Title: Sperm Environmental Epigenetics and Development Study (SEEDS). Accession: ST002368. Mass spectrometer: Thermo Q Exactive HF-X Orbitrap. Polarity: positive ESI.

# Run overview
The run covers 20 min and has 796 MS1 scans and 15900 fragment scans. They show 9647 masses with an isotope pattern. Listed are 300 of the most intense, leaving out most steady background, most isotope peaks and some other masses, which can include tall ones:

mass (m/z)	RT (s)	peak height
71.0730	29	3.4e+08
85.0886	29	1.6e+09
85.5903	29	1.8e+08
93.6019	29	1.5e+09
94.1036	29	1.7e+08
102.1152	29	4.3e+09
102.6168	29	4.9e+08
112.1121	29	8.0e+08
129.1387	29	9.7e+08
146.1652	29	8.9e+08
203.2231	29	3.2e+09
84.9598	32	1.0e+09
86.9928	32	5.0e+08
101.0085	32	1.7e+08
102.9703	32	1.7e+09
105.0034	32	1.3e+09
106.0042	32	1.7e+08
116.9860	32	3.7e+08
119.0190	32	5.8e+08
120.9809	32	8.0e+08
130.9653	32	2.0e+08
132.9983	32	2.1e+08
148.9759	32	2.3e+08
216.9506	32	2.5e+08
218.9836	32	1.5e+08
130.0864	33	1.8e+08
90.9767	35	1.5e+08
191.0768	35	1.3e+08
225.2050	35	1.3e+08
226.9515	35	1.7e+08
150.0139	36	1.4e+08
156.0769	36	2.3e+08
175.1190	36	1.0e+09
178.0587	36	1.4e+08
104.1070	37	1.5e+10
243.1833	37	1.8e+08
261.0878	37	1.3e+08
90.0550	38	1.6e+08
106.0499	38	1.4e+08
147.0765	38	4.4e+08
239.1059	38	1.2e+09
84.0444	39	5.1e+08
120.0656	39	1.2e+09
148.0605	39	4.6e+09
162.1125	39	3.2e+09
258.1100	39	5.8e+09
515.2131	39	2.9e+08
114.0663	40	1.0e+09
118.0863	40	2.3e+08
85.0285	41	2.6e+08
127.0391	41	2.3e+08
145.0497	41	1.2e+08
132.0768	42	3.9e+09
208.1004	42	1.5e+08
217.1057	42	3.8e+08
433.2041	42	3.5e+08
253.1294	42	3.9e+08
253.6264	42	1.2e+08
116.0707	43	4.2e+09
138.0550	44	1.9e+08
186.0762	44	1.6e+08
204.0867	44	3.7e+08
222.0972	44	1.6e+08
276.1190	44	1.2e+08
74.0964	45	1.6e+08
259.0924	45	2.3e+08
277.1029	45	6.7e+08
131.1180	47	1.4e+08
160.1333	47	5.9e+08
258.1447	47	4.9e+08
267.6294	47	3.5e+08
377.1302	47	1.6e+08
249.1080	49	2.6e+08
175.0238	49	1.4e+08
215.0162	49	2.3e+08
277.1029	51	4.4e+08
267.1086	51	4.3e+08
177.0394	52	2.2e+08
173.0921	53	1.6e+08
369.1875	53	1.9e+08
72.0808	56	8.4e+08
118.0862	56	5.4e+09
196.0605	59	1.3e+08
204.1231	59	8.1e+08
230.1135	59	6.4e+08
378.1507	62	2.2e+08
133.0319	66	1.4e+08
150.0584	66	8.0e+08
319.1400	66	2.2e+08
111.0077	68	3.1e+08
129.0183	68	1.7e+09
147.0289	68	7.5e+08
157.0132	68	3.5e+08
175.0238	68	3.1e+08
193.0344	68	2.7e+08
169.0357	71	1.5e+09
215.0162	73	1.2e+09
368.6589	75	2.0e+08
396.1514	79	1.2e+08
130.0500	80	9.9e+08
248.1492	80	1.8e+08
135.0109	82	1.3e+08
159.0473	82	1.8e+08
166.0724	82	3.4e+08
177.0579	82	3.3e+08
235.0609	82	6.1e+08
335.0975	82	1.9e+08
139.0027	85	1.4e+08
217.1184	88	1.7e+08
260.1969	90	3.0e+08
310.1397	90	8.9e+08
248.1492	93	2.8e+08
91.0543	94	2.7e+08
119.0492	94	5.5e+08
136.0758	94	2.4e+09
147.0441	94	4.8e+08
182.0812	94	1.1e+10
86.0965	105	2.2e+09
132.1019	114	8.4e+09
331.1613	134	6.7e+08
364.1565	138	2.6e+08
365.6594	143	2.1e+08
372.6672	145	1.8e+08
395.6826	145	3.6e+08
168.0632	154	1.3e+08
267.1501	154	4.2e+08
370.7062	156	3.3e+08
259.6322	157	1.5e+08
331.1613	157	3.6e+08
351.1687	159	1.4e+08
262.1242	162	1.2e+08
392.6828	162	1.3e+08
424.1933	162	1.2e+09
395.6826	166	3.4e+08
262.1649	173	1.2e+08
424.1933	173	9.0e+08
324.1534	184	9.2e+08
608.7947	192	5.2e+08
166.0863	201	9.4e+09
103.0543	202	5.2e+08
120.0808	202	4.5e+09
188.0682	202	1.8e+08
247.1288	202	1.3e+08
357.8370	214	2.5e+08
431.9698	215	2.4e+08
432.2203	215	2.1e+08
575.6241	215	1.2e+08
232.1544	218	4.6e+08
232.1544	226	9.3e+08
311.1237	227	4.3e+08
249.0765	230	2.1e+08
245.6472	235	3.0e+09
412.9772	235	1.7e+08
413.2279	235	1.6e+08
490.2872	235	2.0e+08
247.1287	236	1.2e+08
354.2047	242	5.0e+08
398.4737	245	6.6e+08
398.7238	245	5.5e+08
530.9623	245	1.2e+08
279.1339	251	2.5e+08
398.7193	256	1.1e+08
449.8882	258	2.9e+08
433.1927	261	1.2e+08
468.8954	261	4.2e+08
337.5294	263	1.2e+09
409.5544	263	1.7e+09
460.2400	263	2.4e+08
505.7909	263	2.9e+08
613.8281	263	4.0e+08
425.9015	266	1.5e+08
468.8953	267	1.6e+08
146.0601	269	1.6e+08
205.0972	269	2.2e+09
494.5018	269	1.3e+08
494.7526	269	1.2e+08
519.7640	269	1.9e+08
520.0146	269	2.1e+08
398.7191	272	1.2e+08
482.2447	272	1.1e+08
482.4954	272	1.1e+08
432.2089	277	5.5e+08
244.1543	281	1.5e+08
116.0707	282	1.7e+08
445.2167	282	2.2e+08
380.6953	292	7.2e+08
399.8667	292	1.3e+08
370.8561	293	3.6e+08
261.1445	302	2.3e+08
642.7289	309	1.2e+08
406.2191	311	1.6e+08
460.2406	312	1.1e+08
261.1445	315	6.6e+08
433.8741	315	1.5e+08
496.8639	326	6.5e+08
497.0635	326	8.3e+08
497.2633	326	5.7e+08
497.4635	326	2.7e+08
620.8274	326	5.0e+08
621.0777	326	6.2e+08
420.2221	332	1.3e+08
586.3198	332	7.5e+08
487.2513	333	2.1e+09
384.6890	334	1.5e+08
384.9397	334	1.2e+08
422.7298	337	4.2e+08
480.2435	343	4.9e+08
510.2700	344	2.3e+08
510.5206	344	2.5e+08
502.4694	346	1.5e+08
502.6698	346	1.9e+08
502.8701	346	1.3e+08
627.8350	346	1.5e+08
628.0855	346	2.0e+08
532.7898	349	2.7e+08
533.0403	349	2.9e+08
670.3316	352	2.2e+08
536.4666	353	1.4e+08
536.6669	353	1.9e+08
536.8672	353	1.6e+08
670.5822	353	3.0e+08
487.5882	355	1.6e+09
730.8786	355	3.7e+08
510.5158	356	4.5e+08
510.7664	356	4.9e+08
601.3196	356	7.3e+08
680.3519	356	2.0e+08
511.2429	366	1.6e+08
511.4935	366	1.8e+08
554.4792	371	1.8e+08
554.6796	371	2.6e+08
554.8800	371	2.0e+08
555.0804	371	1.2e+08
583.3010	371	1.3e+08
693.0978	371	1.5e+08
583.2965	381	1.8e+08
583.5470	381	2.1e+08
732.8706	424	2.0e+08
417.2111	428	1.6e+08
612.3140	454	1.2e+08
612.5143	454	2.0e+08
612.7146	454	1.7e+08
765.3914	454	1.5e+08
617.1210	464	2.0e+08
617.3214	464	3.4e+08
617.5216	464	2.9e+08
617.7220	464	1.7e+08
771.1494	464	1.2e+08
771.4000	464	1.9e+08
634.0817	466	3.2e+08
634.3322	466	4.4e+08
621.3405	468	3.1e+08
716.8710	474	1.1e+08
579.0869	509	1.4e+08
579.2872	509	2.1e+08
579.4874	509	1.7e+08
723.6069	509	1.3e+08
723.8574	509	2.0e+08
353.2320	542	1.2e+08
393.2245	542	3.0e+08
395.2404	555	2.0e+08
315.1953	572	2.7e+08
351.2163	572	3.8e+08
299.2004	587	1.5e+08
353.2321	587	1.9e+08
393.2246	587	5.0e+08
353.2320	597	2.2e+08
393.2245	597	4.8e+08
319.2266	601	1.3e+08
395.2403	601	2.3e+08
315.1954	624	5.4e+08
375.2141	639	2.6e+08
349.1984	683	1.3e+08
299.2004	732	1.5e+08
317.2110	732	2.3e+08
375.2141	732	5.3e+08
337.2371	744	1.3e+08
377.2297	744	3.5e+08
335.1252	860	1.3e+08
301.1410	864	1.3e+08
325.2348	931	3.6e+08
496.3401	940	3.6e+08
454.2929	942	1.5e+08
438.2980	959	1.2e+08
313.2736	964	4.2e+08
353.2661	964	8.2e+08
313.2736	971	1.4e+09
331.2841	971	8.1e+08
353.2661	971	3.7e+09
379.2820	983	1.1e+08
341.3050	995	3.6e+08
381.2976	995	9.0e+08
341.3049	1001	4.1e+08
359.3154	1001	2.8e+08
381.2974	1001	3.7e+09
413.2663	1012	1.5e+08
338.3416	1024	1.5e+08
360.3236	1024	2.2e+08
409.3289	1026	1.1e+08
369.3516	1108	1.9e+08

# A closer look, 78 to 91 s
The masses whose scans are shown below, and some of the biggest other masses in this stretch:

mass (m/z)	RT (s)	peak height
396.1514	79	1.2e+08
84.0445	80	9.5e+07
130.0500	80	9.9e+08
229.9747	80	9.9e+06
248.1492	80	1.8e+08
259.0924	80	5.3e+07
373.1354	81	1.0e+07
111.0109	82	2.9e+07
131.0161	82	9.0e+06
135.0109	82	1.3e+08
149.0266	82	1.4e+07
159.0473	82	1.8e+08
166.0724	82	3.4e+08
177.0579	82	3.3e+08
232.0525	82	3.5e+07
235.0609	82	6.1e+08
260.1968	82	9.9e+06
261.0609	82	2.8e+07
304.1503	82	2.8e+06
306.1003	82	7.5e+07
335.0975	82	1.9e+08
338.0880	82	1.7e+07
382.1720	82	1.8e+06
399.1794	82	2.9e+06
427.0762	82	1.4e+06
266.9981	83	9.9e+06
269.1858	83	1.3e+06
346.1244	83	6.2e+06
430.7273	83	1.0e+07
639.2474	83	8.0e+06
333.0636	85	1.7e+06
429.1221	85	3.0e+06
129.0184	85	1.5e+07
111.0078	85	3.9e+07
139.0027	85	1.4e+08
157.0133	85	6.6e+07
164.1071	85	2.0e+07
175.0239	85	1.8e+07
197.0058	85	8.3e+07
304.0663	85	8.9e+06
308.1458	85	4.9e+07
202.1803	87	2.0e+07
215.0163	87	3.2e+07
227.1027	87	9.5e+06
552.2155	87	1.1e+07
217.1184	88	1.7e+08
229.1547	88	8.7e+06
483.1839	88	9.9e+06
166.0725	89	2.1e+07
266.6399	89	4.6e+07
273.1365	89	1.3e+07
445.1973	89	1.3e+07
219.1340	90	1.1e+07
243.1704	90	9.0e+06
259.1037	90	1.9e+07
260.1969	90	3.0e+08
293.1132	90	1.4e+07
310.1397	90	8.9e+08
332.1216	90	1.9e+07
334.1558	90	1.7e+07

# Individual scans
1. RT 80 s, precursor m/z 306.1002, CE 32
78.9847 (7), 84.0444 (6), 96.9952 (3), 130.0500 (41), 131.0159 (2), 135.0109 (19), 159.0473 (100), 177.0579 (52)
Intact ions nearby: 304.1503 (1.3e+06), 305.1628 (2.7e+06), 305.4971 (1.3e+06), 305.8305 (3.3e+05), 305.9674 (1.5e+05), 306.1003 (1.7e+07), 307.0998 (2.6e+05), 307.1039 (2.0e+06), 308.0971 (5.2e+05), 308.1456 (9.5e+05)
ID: Formula C12H19NO6S ([M+H]+), rings plus double bonds: 4. No structure assigned.
Peaks: 177.0579: C7H13O3S+; 159.0473: C7H11O2S+; 135.0109: C4H7O3S+; 130.0500: C5H8NO3+; 84.0444: C4H6NO+; 78.9847: CH3O2S+

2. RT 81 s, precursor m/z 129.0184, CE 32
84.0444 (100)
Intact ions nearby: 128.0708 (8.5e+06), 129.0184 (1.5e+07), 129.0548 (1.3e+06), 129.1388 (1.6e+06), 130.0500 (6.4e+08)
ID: The ion is C5H5O4+. This ion alone may not settle the call. Some main peaks are unassigned, so the spectrum may be mixed.

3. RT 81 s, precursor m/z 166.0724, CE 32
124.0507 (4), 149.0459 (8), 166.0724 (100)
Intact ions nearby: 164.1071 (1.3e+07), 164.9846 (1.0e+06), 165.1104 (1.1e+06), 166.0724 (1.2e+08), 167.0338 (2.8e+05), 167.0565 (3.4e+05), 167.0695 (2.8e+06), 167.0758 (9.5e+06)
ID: Ion C6H8N5O+, likely [M+H]+ of C6H7N5O; structure open. Estimated probability 0.98.
Possible structures for C6H7N5O [M+H]+ (probability): 7-MeG, Cn1cnc2nc(N)nc(O)c21: 0.36; 9-Methylguanine, Cn1cnc2c(O)nc(N)nc21: 0.12; none of these: 0.52
Peaks: 166.0724: C6H8N5O+ (precursor); 149.0459: C6H5N4O+ (NH3 lost); 124.0507: C5H6N3O+ (CH2N2 lost)

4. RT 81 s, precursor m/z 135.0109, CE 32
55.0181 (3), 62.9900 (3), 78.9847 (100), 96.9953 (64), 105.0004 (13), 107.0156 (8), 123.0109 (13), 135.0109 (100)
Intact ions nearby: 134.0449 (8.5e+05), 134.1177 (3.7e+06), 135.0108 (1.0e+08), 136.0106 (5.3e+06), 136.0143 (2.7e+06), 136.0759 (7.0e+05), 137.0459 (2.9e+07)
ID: Comes out with scan 1, whose fragments include this mass, so it may be a piece broken off in the ion source. Without that clue: Best ion formula, uncertain: C4H7O3S+. Estimated probability 0.57.
Peaks: 135.0109: C4H7O3S+ (precursor); 107.0156: C3H7O2S+ (CO lost); 105.0004: C3H5O2S+ (CH2O lost); 96.9953: CH5O3S+ (C3H2 lost); 78.9847: CH3O2S+ (C3H4O lost)

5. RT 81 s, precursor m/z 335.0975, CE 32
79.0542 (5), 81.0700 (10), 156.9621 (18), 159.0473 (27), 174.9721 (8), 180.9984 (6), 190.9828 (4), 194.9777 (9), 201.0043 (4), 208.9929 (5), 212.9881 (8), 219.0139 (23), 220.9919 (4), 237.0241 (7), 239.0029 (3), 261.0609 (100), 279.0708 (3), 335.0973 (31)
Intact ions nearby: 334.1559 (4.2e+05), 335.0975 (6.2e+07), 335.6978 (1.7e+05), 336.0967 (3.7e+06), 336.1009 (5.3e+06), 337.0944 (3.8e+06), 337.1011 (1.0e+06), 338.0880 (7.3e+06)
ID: Formula only (level 4): ion C13H19O10+; adduct uncertain.
Peaks: 335.0973: C13H19O10+ (precursor); 261.0609: C10H13O8+ (C3H6O2 lost); 237.0241: C7H9O9+ (C6H10O lost); 219.0139: C7H7O8+; 208.9929: C5H5O9+; 180.9984: C4H5O8+; 81.0700: C6H9+; 79.0542: C6H7+

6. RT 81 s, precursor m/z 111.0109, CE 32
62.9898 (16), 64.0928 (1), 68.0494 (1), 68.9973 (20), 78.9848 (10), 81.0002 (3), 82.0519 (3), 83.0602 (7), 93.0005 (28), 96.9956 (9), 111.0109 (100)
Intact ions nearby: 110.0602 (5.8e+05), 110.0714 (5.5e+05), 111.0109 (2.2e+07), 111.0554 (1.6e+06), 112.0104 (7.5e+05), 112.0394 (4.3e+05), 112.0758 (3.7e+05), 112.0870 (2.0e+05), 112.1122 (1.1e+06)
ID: Ion C2H7O3S+, likely [M+H]+ of C2H6O3S; structure open. Estimated probability 0.94.
Peaks: 111.0109: C2H7O3S+ (precursor); 96.9956: CH5O3S+ (CH2 lost); 93.0005: C2H5O2S+ (H2O lost); 81.0002: CH5O2S+ (CH2O lost); 78.9848: CH3O2S+ (CH4O lost); 62.9898: CH3OS+ (CH4O2 lost)

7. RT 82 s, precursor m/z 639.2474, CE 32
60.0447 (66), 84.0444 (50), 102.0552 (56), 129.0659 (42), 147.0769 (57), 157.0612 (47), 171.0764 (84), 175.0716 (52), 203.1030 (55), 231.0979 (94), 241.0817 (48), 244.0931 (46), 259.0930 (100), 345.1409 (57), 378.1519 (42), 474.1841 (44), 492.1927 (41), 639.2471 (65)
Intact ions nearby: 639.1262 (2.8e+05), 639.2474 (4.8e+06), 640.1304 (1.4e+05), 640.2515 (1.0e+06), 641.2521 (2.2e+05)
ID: Ion C23H39N6O15+, likely [M+H]+ of C23H38N6O15; structure open. Estimated probability 0.93. Class: Polypeptides.
Possible structures for C23H38N6O15 [M+H]+ (probability): CC(O)C(NC(=O)C(CO)NC(=O)C(CO)NC(=O)C(N)CO)C(=O)NC(CCC(=O)O)C(=O)NC(CCC(=O)O)C(=O)O (in silico): 0.13; none of these: 0.87
Peaks: 639.2471: C23H39N6O15+ (precursor); 474.1841: C18H28N5O10+; 378.1519: C14H24N3O9+; 345.1409: C13H21N4O7+; 259.0930: C10H15N2O6+; 244.0931: C9H14N3O5+; 241.0817: C10H13N2O5+; 231.0979: C9H15N2O5+; 203.1030: C8H15N2O4+; 175.0716: C6H11N2O4+; 171.0764: C7H11N2O3+; 157.0612: C6H9N2O3+; 147.0769: C5H11N2O3+; 129.0659: C5H9N2O2+; 102.0552: C4H8NO2+; 84.0444: C4H6NO+; 60.0447: C2H6NO+

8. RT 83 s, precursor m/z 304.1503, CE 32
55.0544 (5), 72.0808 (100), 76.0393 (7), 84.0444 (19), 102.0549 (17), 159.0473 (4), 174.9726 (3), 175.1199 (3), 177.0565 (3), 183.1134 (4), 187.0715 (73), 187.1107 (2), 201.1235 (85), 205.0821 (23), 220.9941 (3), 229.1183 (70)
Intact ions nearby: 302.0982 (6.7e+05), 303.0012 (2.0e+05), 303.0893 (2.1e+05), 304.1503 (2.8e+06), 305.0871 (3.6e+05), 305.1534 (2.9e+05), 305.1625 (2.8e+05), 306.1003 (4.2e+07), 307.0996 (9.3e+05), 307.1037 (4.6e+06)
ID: Tentatively Val-Glu-Gly, CC(C)C(N)C(=O)NC(CCC(=O)O)C(=O)NCC(=O)O or a related isomer (C12H21N3O6, [M+H]+). Estimated probability 0.68. Class: Polypeptides.
Peaks: 229.1183: C10H17N2O4+ (C2H5NO2 lost); 205.0821: C7H13N2O5+ (C5H9NO lost); 201.1235: C9H17N2O3+; 187.0715: C7H11N2O4+; 183.1134: C9H15N2O2+; 102.0549: C4H8NO2+; 84.0444: C4H6NO+; 76.0393: C2H6NO2+; 72.0808: C4H10N+; 55.0544: C4H7+

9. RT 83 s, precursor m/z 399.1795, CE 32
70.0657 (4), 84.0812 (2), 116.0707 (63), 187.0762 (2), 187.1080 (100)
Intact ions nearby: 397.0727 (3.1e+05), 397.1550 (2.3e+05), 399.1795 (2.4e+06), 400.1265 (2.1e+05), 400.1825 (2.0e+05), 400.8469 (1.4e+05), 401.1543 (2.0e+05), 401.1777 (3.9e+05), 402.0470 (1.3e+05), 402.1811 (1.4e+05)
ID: Tentative formulas, best first: C17H28N4O5P+, score 0.14. Fragments with one fitting formula: 116.0707 C5H10NO2+.

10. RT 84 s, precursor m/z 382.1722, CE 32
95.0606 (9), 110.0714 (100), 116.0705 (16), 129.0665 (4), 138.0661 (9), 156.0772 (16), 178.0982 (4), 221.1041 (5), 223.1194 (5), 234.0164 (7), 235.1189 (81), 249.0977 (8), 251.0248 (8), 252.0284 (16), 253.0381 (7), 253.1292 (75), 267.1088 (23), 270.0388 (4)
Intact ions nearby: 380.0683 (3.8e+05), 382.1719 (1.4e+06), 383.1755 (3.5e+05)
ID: Ion C16H24N5O6+, likely [M+H]+ of C16H23N5O6; structure open. Estimated probability 1.00.
Possible structures for C16H23N5O6 [M+H]+ (probability): NC(CCC(=O)NC(Cc1cnc[nH]1)C(=O)N1CCCC1C(=O)O)C(=O)O (in silico): 0.20; none of these: 0.80
Peaks: 267.1088: C11H15N4O4+; 253.1292: C11H17N4O3+; 249.0977: C11H13N4O3+; 235.1189: C11H15N4O2+; 223.1194: C10H15N4O2+; 221.1041: C10H13N4O2+; 178.0982: C9H12N3O+; 156.0772: C6H10N3O2+; 138.0661: C6H8N3O+; 129.0665: C5H9N2O2+; 116.0705: C5H10NO2+; 110.0714: C5H8N3+; 95.0606: C5H7N2+

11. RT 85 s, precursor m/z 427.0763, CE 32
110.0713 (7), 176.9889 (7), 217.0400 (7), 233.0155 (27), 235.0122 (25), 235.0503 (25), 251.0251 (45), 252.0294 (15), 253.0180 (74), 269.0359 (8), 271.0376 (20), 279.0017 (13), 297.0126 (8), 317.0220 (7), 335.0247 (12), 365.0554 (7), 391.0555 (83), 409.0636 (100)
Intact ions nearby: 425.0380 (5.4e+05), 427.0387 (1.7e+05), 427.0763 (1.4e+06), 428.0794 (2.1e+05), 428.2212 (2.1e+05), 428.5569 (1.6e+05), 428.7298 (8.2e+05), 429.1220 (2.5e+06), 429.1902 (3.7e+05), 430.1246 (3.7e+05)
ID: Precursor loses 2 H2O to 391.0555. Fragments with one fitting formula: 110.0713 C5H8N3+.

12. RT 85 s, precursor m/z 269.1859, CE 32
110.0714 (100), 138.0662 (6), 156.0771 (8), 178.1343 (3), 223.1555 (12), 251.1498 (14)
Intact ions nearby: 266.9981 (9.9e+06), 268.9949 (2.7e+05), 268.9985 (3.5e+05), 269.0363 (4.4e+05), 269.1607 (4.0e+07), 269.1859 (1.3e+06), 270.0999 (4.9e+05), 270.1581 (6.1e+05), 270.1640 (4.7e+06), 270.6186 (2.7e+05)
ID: No annotation. The spectrum may be mixed.

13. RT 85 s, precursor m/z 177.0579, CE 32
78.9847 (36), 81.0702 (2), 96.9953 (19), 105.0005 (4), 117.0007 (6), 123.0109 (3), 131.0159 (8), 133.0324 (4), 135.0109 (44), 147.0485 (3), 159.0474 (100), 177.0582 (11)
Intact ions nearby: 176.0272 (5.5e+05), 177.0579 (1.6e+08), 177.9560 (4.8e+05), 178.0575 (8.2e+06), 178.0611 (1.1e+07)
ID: Best ion formula, uncertain: C7H13O3S+. Estimated probability 0.83.
Peaks: 177.0582: C7H13O3S+ (precursor); 159.0474: C7H11O2S+ (H2O lost); 135.0109: C4H7O3S+ (C3H6 lost); 133.0324: C5H9O2S+ (C2H4O lost); 131.0159: C5H7O2S+ (C2H6O lost); 117.0007: C4H5O2S+ (C3H8O lost); 96.9953: CH5O3S+ (C6H8 lost); 78.9847: CH3O2S+ (C6H10O lost)

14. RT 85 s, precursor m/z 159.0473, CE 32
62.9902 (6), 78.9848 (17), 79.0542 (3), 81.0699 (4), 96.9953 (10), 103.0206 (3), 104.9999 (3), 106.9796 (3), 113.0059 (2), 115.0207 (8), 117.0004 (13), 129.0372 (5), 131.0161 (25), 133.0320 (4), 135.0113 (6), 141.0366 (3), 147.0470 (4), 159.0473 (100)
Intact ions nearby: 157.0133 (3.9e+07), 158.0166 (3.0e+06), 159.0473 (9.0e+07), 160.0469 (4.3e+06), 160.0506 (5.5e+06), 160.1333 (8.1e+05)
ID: Appears at about the same time as scan 13, whose fragments include this mass, so it may be a piece formed before the scan. Without that clue: Best ion formula, uncertain: C7H11O2S+. This ion alone may not settle the call. Estimated probability 0.82.
Peaks: 159.0473: C7H11O2S+ (precursor); 141.0366: C7H9OS+ (H2O lost); 133.0320: C5H9O2S+ (C2H2 lost); 131.0161: C5H7O2S+ (C2H4 lost); 129.0372: C6H9OS+ (CH2O lost); 117.0004: C4H5O2S+ (C3H6 lost); 115.0207: C5H7OS+ (C2H4O lost); 113.0059: C5H5OS+ (C2H6O lost); 104.9999: C3H5O2S+ (C4H6 lost); 103.0206: C4H7OS+ (C3H4O lost); 81.0699: C6H9+ (CH2O2S lost); 79.0542: C6H7+ (CH4O2S lost); 78.9848: CH3O2S+ (C6H8 lost); 62.9902: CH3OS+ (C6H8O lost)

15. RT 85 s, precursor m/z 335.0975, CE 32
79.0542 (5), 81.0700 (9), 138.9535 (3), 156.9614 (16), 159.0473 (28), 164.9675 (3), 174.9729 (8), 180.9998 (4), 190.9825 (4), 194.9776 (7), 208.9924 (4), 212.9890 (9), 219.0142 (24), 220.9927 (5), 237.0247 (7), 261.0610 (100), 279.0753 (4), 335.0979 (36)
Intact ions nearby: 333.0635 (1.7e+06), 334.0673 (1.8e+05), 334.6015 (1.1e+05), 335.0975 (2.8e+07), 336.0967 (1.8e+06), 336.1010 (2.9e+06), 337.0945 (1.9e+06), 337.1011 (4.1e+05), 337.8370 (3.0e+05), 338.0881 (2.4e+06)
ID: Tentative formulas, best first: C13H19O10+, score 0.66. Assuming C13H19O10+: fragments: 261.0610 C10H13O8+, 237.0247 C7H9O9+, 220.9927 C6H5O9+, 219.0142 C7H7O8+, 208.9924 C5H5O9+, 81.0700 C6H9+, 79.0542 C6H7+.

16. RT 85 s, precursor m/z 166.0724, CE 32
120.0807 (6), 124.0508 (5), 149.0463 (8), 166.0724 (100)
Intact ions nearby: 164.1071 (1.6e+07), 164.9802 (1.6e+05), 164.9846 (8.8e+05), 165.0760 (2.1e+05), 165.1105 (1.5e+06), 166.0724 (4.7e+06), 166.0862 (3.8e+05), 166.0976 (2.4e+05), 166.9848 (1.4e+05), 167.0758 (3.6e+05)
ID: Ion C6H8N5O+, likely [M+H]+ of C6H7N5O; structure open. Estimated probability 0.97.
Possible structures for C6H7N5O [M+H]+ (probability): 7-MeG, Cn1cnc2nc(N)nc(O)c21: 0.39; 9-Methylguanine, Cn1cnc2c(O)nc(N)nc21: 0.11; 1-Methylguanine, Cn1c(N)nc2nc[nH]c2c1=O: 0.03; none of these: 0.47
Peaks: 166.0724: C6H8N5O+ (precursor); 149.0463: C6H5N4O+ (NH3 lost); 124.0508: C5H6N3O+ (CH2N2 lost)

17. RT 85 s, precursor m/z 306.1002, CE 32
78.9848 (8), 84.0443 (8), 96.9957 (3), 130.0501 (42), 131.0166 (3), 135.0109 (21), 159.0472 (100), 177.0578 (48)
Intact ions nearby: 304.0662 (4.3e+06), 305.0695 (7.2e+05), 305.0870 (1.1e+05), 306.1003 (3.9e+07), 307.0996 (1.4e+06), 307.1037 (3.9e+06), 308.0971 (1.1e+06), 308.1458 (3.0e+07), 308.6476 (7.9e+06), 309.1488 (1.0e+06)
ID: Tentative formulas, best first: C12H20NO6S+, score 0.88. The first would be C12H19NO6S as [M+H]+. Assuming C12H20NO6S+: assigned product ions: 177.0578 C7H13O3S+, 159.0472 C7H11O2S+, 135.0109 C4H7O3S+, 130.0501 C5H8NO3+, 84.0443 C4H6NO+, 78.9848 CH3O2S+. Precursor loses C5H7NO3 to 177.0578.

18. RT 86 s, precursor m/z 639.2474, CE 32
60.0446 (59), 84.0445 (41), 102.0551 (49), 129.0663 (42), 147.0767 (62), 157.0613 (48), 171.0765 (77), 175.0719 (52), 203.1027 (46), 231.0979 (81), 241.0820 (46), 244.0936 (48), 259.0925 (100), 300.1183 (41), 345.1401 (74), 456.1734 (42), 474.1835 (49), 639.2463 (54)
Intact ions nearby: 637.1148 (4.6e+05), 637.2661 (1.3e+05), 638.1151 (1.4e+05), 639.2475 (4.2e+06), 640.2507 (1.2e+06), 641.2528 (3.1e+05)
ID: Ion C23H39N6O15+, likely [M+H]+ of C23H38N6O15; structure open. Estimated probability 0.93.
Possible structures for C23H38N6O15 [M+H]+ (probability): CC(O)C(NC(=O)C(CO)NC(=O)C(CO)NC(=O)C(N)CO)C(=O)NC(CCC(=O)O)C(=O)NC(CCC(=O)O)C(=O)O (in silico): 0.13; none of these: 0.87
Peaks: 639.2463: C23H39N6O15+ (precursor); 456.1734: C18H26N5O9+; 300.1183: C12H18N3O6+; 259.0925: C10H15N2O6+; 244.0936: C9H14N3O5+; 241.0820: C10H13N2O5+; 231.0979: C9H15N2O5+; 203.1027: C8H15N2O4+; 171.0765: C7H11N2O3+; 157.0613: C6H9N2O3+; 147.0767: C5H11N2O3+; 129.0663: C5H9N2O2+; 102.0551: C4H8NO2+; 84.0445: C4H6NO+; 60.0446: C2H6NO+

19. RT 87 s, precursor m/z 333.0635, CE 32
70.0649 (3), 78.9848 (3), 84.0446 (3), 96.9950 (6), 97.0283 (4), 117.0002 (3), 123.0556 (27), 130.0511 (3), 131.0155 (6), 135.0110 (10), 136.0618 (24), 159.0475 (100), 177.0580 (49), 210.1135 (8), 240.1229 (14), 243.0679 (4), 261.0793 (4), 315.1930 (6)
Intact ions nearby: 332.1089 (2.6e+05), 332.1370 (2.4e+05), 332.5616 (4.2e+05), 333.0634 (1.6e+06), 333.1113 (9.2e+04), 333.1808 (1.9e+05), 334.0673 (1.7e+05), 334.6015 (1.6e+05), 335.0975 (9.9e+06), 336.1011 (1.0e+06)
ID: Fragments with one fitting formula: 123.0556 C6H7N2O+.

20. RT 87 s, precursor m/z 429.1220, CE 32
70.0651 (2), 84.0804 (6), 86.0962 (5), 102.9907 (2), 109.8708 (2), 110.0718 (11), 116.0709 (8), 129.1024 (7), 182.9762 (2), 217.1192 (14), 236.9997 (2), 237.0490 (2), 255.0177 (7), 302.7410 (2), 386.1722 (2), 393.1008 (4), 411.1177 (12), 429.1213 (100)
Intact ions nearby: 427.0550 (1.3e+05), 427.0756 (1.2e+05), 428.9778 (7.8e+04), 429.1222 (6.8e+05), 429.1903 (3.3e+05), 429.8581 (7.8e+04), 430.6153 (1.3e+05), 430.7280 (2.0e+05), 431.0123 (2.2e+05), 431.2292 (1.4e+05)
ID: Precursor loses 2 H2O to 393.1008. Fragments with one fitting formula: 129.1024 C6H13N2O+, 116.0709 C5H10NO2+, 86.0962 C5H12N+, 84.0804 C5H10N+, 70.0651 C4H8N+.

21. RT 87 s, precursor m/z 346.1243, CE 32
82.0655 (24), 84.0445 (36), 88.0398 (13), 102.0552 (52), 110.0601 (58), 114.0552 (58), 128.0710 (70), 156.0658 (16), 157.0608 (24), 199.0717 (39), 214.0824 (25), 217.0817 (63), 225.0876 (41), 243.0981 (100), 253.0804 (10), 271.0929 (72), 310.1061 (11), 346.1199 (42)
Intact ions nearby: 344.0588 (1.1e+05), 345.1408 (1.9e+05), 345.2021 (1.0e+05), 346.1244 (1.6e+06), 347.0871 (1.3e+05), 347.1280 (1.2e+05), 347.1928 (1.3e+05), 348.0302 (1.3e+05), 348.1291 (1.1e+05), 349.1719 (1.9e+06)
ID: The ion is C13H20N3O8+. Estimated probability 0.91.
Peaks: 271.0929: C11H15N2O6+ (C2H5NO2 lost); 243.0981: C10H15N2O5+; 225.0876: C10H13N2O4+; 217.0817: C8H13N2O5+; 214.0824: C8H12N3O4+; 199.0717: C8H11N2O4+; 157.0608: C6H9N2O3+; 156.0658: C7H10NO3+; 128.0710: C6H10NO2+; 114.0552: C5H8NO2+; 110.0601: C6H8NO+; 102.0552: C4H8NO2+; 88.0398: C3H6NO2+; 84.0445: C4H6NO+; 82.0655: C5H8N+

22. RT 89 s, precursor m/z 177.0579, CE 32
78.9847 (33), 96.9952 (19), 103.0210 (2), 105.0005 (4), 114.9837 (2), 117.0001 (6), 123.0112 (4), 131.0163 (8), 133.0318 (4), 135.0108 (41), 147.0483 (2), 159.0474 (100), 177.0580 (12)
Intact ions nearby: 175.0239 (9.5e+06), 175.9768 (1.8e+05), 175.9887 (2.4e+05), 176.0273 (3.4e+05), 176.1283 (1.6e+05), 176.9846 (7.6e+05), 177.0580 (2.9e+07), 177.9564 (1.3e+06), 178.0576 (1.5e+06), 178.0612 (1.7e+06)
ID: Best ion formula, uncertain: C7H13O3S+. Estimated probability 0.83.
Peaks: 177.0580: C7H13O3S+ (precursor); 159.0474: C7H11O2S+ (H2O lost); 135.0108: C4H7O3S+ (C3H6 lost); 133.0318: C5H9O2S+ (C2H4O lost); 131.0163: C5H7O2S+ (C2H6O lost); 123.0112: C3H7O3S+ (C4H6 lost); 117.0001: C4H5O2S+ (C3H8O lost); 96.9952: CH5O3S+ (C6H8 lost); 78.9847: CH3O2S+ (C6H10O lost)

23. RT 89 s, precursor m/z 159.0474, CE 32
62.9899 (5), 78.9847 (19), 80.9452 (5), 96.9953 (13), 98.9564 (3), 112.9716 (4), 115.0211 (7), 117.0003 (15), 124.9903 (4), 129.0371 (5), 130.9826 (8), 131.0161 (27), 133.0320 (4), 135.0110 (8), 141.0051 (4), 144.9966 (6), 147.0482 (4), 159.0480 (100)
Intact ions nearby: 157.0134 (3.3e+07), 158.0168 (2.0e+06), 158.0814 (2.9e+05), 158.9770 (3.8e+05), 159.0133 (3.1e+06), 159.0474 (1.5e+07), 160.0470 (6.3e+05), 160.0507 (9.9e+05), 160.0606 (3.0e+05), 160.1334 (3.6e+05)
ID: Comes out with scan 13, whose fragments include this mass, so it may be a piece formed before the scan. Without that clue: Best ion formula, uncertain: C7H11O2S+. This ion alone may not settle the call. Estimated probability 0.82.
Peaks: 159.0480: C7H11O2S+ (precursor); 133.0320: C5H9O2S+ (C2H2 lost); 131.0161: C5H7O2S+ (C2H4 lost); 129.0371: C6H9OS+ (CH2O lost); 117.0003: C4H5O2S+ (C3H6 lost); 115.0211: C5H7OS+ (C2H4O lost); 78.9847: CH3O2S+ (C6H8 lost); 62.9899: CH3OS+ (C6H8O lost)

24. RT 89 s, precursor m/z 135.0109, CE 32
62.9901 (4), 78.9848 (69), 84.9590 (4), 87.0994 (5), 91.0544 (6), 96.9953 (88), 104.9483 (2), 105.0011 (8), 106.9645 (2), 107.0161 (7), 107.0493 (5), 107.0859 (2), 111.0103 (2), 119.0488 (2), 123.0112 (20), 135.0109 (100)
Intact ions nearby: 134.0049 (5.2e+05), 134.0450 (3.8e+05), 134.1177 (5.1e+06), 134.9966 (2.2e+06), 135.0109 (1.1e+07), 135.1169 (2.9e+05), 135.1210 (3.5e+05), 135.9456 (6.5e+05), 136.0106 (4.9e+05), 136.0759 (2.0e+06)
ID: Appears at about the same time as scan 1, whose fragments include this mass, so it may be a piece broken off in the ion source. Going by this scan only: Best ion formula, uncertain: C4H7O3S+. Estimated probability 0.57.
Peaks: 135.0109: C4H7O3S+ (precursor); 107.0161: C3H7O2S+ (CO lost); 105.0011: C3H5O2S+ (CH2O lost); 96.9953: CH5O3S+ (C3H2 lost); 78.9848: CH3O2S+ (C3H4O lost); 62.9901: CH3OS+ (C3H4O2 lost)

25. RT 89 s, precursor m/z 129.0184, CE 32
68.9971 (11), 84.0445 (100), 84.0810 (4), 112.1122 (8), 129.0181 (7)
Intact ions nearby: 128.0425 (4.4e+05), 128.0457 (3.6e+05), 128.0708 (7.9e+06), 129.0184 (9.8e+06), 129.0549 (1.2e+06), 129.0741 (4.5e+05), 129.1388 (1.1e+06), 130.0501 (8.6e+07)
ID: The ion is C5H5O4+. This ion alone may not settle the call. Some main peaks are unassigned, so the spectrum may be mixed.

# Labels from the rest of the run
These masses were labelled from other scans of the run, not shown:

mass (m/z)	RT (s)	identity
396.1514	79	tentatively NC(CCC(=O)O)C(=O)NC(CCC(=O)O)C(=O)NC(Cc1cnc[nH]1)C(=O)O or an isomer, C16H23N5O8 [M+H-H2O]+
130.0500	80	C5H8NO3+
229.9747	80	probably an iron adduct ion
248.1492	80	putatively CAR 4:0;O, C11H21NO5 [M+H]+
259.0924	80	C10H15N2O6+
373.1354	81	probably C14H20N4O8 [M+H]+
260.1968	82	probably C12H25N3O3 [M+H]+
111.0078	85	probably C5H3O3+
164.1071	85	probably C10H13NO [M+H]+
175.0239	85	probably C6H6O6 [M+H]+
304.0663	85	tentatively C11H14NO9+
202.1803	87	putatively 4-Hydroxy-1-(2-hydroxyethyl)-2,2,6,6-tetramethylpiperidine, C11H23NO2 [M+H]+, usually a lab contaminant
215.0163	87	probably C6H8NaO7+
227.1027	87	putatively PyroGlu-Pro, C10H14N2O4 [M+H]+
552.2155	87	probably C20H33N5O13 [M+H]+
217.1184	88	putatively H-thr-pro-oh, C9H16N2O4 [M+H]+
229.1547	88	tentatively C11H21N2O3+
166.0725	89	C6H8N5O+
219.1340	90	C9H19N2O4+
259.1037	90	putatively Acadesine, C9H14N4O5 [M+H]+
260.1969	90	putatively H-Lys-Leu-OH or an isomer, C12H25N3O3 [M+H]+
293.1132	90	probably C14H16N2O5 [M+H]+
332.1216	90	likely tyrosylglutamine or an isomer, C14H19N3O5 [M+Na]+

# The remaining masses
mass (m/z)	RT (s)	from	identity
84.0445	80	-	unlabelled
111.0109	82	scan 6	probably C2H6O3S [M+H]+
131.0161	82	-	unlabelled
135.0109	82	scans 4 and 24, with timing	C4H7O3S+, probably an in-source fragment of the molecule that gives 177.0579 (tentatively C7H13O3S+)
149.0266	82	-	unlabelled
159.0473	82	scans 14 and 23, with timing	C7H11O2S+, probably an in-source fragment of the molecule that gives 177.0579 (tentatively C7H13O3S+)
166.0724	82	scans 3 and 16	probably C6H7N5O [M+H]+
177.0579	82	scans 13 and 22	tentatively C7H13O3S+
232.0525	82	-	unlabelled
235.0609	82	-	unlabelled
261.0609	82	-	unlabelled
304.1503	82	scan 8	tentatively Val-Glu-Gly or an isomer, C12H21N3O6 [M+H]+
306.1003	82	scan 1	probably C12H19NO6S [M+H]+
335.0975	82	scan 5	C13H19O10+
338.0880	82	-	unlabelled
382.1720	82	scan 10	probably C16H23N5O6 [M+H]+
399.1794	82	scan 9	unlabelled
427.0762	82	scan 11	unlabelled
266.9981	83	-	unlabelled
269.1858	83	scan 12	unlabelled
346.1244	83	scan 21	C13H20N3O8+
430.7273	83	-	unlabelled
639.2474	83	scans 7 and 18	probably C23H38N6O15 [M+H]+
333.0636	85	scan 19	unlabelled
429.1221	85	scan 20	unlabelled
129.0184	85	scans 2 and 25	probably C5H5O4+ (the spectrum may be mixed)
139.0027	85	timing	probably [M+H-2H2O]+ of the molecule that gives 175.0239 (C6H6O6)
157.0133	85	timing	probably [M+H-H2O]+ of the molecule that gives 175.0239 (C6H6O6)
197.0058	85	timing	probably [M+Na]+ of the molecule that gives 175.0239 (C6H6O6)
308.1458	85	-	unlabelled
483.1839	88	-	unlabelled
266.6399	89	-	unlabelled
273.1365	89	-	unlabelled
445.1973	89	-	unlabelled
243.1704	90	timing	probably [M+H-NH3]+ of the molecule that gives 260.1969 (putatively H-Lys-Leu-OH or an isomer)
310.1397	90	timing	probably [M+H]+ of the molecule that gives 332.1216 (likely tyrosylglutamine or an isomer)
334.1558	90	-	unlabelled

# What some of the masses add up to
- At 85 s, 4 masses probably come from one molecule, C6H6O6: 175.0239 [M+H]+, 197.0058 [M+Na]+, 157.0133 [M+H-H2O]+ and 139.0027 [M+H-2H2O]+.
- At 90 s, 2 masses probably come from one molecule, putatively H-Lys-Leu-OH or an isomer (C12H25N3O3): 260.1969 [M+H]+ and 243.1704 [M+H-NH3]+.
- At 90 s, 2 masses probably come from one molecule, likely tyrosylglutamine or an isomer (C14H19N3O5): 332.1216 [M+Na]+ and 310.1397 [M+H]+.